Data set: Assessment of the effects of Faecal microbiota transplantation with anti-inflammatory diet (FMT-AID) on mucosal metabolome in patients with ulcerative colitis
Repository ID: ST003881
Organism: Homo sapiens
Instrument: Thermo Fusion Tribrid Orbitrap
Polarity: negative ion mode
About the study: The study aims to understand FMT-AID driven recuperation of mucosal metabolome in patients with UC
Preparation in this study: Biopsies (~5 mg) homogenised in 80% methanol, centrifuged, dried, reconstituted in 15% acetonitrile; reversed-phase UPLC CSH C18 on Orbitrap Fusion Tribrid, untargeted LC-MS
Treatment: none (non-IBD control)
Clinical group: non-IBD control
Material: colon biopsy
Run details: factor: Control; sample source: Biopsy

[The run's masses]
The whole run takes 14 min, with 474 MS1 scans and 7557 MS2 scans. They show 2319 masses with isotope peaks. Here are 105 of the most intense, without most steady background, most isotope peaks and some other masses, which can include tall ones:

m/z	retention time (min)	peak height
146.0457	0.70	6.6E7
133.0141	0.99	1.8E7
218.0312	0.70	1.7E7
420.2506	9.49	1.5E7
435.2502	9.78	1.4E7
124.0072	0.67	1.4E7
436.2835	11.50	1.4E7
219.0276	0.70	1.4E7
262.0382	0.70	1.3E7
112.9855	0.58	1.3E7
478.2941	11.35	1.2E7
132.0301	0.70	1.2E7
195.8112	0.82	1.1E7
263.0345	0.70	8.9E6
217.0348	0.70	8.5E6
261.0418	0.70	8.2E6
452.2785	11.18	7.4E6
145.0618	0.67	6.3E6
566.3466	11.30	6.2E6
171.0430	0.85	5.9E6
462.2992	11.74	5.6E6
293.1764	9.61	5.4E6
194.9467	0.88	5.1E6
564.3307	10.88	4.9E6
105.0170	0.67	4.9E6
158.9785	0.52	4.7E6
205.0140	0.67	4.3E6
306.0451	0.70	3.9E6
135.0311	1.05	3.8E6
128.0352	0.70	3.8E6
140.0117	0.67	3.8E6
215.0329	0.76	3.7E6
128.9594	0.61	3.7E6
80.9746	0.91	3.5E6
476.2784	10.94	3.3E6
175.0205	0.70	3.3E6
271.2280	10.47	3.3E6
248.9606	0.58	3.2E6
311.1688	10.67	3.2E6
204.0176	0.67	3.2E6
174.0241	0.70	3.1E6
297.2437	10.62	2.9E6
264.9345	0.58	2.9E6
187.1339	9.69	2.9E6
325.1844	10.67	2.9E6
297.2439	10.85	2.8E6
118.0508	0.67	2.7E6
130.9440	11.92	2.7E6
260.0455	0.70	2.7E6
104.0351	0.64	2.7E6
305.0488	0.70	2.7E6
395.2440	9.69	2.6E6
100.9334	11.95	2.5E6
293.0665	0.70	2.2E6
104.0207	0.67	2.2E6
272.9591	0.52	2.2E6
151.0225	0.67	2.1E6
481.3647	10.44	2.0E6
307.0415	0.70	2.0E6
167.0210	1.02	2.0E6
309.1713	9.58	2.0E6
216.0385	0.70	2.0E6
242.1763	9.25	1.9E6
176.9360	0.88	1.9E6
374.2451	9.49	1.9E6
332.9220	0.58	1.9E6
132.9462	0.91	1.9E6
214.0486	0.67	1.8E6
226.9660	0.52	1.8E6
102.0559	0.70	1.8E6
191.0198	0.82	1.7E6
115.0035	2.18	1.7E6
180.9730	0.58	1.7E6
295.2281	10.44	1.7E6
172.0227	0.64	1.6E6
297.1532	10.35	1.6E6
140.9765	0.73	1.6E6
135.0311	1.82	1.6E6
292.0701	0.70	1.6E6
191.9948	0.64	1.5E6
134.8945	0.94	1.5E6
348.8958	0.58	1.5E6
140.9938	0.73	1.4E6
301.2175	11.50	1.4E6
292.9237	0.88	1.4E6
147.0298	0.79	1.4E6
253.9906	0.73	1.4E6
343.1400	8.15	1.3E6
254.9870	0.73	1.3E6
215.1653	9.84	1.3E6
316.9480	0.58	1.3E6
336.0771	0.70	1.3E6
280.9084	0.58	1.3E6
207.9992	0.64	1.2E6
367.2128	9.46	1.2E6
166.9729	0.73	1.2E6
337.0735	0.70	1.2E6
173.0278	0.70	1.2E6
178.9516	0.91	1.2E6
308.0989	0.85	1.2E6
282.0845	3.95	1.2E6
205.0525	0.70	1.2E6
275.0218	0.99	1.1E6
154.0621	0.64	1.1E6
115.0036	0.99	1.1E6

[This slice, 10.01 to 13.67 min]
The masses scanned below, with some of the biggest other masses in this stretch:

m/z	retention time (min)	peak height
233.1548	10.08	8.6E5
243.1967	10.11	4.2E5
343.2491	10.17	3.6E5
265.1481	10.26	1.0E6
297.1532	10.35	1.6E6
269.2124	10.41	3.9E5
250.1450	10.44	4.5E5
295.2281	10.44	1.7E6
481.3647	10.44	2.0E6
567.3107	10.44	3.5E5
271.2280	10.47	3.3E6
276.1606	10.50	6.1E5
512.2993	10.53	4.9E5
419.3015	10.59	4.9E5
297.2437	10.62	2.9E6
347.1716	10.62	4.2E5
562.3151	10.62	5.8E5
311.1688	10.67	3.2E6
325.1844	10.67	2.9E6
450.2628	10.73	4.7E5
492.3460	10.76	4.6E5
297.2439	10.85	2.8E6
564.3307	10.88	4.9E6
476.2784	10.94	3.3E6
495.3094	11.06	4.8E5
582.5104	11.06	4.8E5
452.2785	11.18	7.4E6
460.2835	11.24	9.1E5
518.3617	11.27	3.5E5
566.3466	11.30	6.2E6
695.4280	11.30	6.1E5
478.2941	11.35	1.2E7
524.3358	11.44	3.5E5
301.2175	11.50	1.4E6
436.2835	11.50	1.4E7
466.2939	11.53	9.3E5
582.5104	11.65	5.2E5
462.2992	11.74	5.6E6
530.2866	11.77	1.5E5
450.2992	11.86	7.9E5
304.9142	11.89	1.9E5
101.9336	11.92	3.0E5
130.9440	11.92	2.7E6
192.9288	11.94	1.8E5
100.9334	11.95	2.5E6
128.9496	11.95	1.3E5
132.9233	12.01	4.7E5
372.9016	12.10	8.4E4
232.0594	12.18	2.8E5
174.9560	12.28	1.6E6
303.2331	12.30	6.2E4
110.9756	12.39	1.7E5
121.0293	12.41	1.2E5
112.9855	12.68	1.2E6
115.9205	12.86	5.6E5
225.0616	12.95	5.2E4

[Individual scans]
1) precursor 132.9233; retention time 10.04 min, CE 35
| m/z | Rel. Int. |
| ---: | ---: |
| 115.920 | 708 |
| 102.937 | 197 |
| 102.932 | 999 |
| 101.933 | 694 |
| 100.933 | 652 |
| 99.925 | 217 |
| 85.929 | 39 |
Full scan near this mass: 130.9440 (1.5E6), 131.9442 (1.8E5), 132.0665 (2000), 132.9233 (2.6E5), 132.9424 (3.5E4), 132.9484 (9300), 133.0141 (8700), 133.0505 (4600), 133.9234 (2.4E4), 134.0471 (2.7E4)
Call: Likely inorganic or metal-containing ion.

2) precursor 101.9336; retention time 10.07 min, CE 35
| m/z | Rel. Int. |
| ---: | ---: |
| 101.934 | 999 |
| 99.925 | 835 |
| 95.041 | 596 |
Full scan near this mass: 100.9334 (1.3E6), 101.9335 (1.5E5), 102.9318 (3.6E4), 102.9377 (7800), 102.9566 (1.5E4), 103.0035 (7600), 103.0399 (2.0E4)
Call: Likely inorganic or metal-containing ion. A better scan would help confirm this.

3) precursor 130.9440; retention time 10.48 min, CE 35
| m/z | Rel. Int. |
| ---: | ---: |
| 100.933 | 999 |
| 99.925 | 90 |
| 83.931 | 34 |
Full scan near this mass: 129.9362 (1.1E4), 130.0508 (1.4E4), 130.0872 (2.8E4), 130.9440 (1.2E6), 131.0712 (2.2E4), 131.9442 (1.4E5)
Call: Likely inorganic or metal-containing ion.

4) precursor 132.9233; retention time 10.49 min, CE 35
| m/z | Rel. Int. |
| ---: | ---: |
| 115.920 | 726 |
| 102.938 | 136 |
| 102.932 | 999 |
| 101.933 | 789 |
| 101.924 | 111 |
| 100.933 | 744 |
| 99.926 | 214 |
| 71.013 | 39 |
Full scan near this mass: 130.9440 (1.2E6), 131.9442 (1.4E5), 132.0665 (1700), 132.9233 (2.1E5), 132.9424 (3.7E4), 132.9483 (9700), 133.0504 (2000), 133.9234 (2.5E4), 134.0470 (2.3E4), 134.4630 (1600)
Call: Likely inorganic or metal-containing ion.

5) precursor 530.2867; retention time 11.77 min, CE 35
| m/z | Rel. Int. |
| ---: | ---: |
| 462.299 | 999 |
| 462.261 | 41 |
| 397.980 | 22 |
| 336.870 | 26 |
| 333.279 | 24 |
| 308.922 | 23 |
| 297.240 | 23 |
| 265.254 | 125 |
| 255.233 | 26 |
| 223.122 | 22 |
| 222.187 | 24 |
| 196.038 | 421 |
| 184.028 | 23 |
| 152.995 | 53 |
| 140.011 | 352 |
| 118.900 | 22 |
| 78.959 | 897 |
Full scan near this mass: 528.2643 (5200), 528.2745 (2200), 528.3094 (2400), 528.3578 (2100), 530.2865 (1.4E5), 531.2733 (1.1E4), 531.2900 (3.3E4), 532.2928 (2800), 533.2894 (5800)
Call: Ion formula C24H46NNaO8P-; adduct and structure open. Likely class: Glycerophospholipids. Another ion of the same compound would help confirm this.
Peaks:
78.959 = O3P-
265.254 = C18H33O-
462.261 = C22H41NO7P- (C2H5NaO lost)
462.299 = C23H45NO6P- (CHNaO2 lost)

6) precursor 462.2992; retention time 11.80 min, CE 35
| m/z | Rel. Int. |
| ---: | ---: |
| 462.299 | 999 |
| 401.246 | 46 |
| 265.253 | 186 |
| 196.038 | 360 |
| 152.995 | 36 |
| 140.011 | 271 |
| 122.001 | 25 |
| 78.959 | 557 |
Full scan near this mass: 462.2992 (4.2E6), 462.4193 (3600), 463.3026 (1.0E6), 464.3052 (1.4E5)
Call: Ion formula C23H45NO6P-; adduct and structure open. Likely class: Glycerophospholipids.
Peaks:
78.959 = O3P-
122.001 = C2H5NO3P-
140.011 = C2H7NO4P-
152.995 = C3H6O5P-
196.038 = C5H11NO5P-
265.253 = C18H33O-
401.246 = C21H38O5P- (C2H7NO lost)
462.299 = C23H45NO6P- (precursor)

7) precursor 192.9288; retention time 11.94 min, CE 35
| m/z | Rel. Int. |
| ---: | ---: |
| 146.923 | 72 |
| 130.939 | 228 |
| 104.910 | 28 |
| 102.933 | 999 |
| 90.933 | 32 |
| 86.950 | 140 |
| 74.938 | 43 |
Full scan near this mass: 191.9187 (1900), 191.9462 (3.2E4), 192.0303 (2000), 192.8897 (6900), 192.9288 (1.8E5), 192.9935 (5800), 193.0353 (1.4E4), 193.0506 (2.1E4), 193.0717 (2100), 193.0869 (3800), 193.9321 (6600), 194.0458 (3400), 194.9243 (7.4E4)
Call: Likely inorganic or metal-containing ion.

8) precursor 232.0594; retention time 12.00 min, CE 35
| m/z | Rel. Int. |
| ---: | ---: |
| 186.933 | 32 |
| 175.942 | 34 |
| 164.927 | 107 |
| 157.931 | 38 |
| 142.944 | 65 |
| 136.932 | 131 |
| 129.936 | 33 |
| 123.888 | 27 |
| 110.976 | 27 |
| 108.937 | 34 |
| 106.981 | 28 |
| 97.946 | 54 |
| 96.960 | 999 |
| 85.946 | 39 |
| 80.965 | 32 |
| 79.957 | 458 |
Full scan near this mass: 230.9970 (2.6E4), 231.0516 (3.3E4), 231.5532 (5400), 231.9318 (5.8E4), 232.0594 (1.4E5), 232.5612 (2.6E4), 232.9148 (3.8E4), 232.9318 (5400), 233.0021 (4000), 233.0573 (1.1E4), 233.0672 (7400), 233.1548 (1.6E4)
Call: Likely multiply charged ion. Another ion of the same compound would help confirm this.

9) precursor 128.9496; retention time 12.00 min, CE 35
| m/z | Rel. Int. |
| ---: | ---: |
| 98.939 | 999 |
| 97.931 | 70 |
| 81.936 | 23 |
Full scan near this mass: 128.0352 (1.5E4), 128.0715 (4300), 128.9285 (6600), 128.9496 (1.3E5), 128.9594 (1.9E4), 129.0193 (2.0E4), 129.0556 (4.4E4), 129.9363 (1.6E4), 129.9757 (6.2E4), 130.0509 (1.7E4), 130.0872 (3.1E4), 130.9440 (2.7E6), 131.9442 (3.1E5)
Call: Likely inorganic or metal-containing ion.

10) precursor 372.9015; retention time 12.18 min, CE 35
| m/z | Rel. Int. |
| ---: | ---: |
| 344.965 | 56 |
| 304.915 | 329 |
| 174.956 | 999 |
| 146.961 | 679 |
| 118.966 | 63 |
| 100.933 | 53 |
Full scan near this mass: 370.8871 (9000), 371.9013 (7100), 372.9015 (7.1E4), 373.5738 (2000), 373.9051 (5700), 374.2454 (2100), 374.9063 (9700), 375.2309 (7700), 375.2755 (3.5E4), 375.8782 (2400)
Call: Likely inorganic or metal-containing ion.

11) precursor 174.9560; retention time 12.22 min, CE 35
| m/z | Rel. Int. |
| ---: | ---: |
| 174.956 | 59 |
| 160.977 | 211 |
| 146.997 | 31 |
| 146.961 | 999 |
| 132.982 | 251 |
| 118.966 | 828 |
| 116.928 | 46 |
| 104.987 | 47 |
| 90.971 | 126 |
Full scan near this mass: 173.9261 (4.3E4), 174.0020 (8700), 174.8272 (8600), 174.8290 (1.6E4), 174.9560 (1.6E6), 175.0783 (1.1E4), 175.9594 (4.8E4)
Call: Probably not a sample metabolite as such: calcium adduct ion, CaC3H3O6-.

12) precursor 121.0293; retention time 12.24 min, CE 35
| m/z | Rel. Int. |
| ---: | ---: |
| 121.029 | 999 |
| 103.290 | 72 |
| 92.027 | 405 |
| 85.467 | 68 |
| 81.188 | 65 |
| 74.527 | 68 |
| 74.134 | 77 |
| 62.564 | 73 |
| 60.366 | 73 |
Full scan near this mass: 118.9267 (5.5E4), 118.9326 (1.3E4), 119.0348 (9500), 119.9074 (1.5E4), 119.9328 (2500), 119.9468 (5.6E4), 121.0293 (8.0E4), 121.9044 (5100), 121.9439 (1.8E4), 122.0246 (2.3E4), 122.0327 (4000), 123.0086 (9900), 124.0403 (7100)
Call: Ion formula C7H5O2-; adduct and structure open. A better scan would help confirm this.

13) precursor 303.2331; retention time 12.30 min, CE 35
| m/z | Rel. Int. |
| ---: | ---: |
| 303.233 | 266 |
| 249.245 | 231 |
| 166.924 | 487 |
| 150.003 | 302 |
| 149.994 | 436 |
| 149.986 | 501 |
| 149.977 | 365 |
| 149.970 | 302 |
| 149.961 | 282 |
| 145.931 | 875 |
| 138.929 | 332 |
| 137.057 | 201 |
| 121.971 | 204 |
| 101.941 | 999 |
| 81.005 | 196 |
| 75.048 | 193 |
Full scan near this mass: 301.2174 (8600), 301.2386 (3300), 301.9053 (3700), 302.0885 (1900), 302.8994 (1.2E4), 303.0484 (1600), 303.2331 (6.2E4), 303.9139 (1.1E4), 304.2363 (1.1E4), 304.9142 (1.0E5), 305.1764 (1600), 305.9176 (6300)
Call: Ion formula C20H31O2-; adduct and structure open. A better scan would help confirm this. Some main peaks are unassigned, so the spectrum may be mixed.

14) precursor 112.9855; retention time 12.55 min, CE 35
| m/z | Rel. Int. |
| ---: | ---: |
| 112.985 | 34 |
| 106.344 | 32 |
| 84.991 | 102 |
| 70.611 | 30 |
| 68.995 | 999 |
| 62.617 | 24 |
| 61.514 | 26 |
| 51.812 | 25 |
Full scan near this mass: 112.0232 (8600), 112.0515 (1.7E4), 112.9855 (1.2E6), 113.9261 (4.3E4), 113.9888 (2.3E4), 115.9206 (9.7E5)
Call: Likely Trifluoroacetic acid, O=C(O)C(F)(F)F (C2HF3O2, [M-H]-).
Peaks:
68.995 = CF3- (CO2 lost)
84.991 = CF3O- (CO lost)
112.985 = C2F3O2- (precursor)
Possible structures for C2HF3O2 [M-H]- (probability):
Trifluoroacetic acid, O=C(O)C(F)(F)F, p=0.81
something else, p=0.19

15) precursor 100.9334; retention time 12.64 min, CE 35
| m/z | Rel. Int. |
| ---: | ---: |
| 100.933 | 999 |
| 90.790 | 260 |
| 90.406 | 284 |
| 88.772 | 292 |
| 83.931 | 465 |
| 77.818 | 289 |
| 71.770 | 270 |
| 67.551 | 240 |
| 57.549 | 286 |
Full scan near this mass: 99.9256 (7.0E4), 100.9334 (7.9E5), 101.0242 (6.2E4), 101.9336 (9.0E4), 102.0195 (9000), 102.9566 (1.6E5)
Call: Likely inorganic or metal-containing ion. A better scan would help confirm this.

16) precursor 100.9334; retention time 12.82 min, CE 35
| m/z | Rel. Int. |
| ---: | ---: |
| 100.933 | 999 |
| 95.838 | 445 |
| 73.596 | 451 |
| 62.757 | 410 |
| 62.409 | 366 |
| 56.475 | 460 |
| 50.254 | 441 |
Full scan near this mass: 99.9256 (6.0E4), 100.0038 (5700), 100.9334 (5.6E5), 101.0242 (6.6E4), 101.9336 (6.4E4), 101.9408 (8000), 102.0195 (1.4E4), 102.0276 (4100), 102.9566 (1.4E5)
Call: Likely inorganic or metal-containing ion. A better scan would help confirm this.

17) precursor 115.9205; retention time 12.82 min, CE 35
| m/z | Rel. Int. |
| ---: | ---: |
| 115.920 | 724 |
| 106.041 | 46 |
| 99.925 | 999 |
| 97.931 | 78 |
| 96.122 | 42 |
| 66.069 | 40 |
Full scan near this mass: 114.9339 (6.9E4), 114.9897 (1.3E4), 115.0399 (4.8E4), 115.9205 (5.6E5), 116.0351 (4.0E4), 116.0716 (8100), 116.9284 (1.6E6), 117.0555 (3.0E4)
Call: Likely inorganic or metal-containing ion.

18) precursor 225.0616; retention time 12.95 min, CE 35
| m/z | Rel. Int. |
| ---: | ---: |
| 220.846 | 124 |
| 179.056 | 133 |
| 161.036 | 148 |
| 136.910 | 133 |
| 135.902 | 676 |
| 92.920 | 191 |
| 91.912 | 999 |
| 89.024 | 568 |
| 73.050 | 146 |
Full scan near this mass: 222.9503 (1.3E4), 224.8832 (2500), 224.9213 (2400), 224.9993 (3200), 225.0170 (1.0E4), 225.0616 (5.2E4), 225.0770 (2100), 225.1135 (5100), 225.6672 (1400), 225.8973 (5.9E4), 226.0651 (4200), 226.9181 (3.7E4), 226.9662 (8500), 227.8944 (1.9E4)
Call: Ion formula probably C7H13O8-. Some main peaks are unassigned, so the spectrum may be mixed.

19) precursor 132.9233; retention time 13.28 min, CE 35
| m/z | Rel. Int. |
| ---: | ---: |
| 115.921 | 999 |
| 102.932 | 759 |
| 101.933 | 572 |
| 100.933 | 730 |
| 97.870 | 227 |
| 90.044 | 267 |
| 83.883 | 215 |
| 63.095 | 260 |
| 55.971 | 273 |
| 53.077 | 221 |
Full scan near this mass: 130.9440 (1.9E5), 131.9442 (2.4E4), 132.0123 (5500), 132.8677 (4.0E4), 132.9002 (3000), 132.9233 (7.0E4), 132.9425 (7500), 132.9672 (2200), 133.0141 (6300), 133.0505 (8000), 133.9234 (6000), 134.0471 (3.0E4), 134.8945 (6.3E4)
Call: Likely inorganic or metal-containing ion.

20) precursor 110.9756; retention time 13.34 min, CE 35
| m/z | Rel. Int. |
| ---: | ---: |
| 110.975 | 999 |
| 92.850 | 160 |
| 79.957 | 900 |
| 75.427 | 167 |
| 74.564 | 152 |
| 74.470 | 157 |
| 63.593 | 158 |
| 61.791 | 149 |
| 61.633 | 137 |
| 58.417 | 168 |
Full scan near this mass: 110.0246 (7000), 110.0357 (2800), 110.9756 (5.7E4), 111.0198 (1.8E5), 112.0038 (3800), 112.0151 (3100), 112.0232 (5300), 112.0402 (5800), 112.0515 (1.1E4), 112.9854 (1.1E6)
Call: Ion formula CH3O4S-; adduct and structure open. A better scan would help confirm this. The spectrum may be mixed.

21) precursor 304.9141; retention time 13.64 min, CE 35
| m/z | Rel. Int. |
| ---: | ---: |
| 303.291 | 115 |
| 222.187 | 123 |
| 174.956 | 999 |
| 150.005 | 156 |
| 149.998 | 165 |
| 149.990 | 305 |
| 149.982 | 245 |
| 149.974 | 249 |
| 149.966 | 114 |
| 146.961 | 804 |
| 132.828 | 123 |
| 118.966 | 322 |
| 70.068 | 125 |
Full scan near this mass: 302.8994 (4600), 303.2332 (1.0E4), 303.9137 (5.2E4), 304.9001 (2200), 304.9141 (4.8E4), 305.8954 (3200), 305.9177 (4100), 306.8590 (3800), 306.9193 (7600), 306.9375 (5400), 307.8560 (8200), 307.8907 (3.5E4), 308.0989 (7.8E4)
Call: Likely inorganic or metal-containing ion.

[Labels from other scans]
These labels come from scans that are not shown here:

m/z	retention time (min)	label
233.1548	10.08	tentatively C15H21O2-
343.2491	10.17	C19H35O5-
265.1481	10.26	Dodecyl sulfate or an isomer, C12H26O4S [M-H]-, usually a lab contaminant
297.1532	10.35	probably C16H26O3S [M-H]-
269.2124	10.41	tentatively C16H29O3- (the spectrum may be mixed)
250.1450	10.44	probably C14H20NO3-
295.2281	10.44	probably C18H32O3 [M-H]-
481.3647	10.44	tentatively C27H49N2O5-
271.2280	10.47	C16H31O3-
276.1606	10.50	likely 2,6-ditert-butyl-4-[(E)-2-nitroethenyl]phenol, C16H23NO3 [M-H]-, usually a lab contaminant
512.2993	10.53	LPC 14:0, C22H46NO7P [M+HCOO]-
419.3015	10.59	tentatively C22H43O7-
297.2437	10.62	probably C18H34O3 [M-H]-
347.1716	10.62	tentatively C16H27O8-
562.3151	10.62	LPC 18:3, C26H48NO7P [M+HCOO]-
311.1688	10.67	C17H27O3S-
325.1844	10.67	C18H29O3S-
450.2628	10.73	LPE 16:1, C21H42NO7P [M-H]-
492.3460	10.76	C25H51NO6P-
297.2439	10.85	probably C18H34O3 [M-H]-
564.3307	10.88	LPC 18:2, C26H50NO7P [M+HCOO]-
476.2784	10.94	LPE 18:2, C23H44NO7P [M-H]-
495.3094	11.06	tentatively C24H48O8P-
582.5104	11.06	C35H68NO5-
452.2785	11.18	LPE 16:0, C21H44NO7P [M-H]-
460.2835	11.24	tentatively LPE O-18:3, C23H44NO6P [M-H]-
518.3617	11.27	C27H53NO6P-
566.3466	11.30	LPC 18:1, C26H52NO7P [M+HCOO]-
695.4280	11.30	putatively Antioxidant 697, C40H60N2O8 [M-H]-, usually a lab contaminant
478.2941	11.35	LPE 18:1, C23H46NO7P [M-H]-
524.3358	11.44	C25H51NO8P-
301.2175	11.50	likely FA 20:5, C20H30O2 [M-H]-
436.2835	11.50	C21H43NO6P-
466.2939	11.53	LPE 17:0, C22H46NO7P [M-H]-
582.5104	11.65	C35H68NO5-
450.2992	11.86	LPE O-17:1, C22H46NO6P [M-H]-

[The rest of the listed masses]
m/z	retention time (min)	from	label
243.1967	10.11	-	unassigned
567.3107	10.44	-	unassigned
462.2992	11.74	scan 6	C23H45NO6P-
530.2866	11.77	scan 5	probably C24H46NNaO8P-
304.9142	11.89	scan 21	probably an inorganic or metal-containing ion
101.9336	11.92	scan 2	probably an inorganic or metal-containing ion
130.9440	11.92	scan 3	probably an inorganic or metal-containing ion
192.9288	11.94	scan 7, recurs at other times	probably an inorganic or metal-containing ion (perhaps background, or a peak's tail)
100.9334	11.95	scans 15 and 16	probably an inorganic or metal-containing ion
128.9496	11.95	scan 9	probably an inorganic or metal-containing ion
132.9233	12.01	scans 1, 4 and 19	probably an inorganic or metal-containing ion
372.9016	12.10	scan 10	probably an inorganic or metal-containing ion
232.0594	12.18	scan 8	probably a multiply charged ion
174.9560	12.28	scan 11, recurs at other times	probably a calcium adduct ion (perhaps background, or a peak's tail)
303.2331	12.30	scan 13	probably C20H31O2- (the spectrum may be mixed)
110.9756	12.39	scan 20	probably CH3O4S- (the spectrum may be mixed)
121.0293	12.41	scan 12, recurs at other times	probably C7H5O2- (perhaps background, or a peak's tail)
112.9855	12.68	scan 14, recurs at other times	likely Trifluoroacetic acid, C2HF3O2 [M-H]-, usually a lab contaminant (perhaps background, or a peak's tail)
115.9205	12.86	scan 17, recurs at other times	probably an inorganic or metal-containing ion (perhaps background, or a peak's tail)
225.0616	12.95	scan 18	tentatively C7H13O8- (the spectrum may be mixed)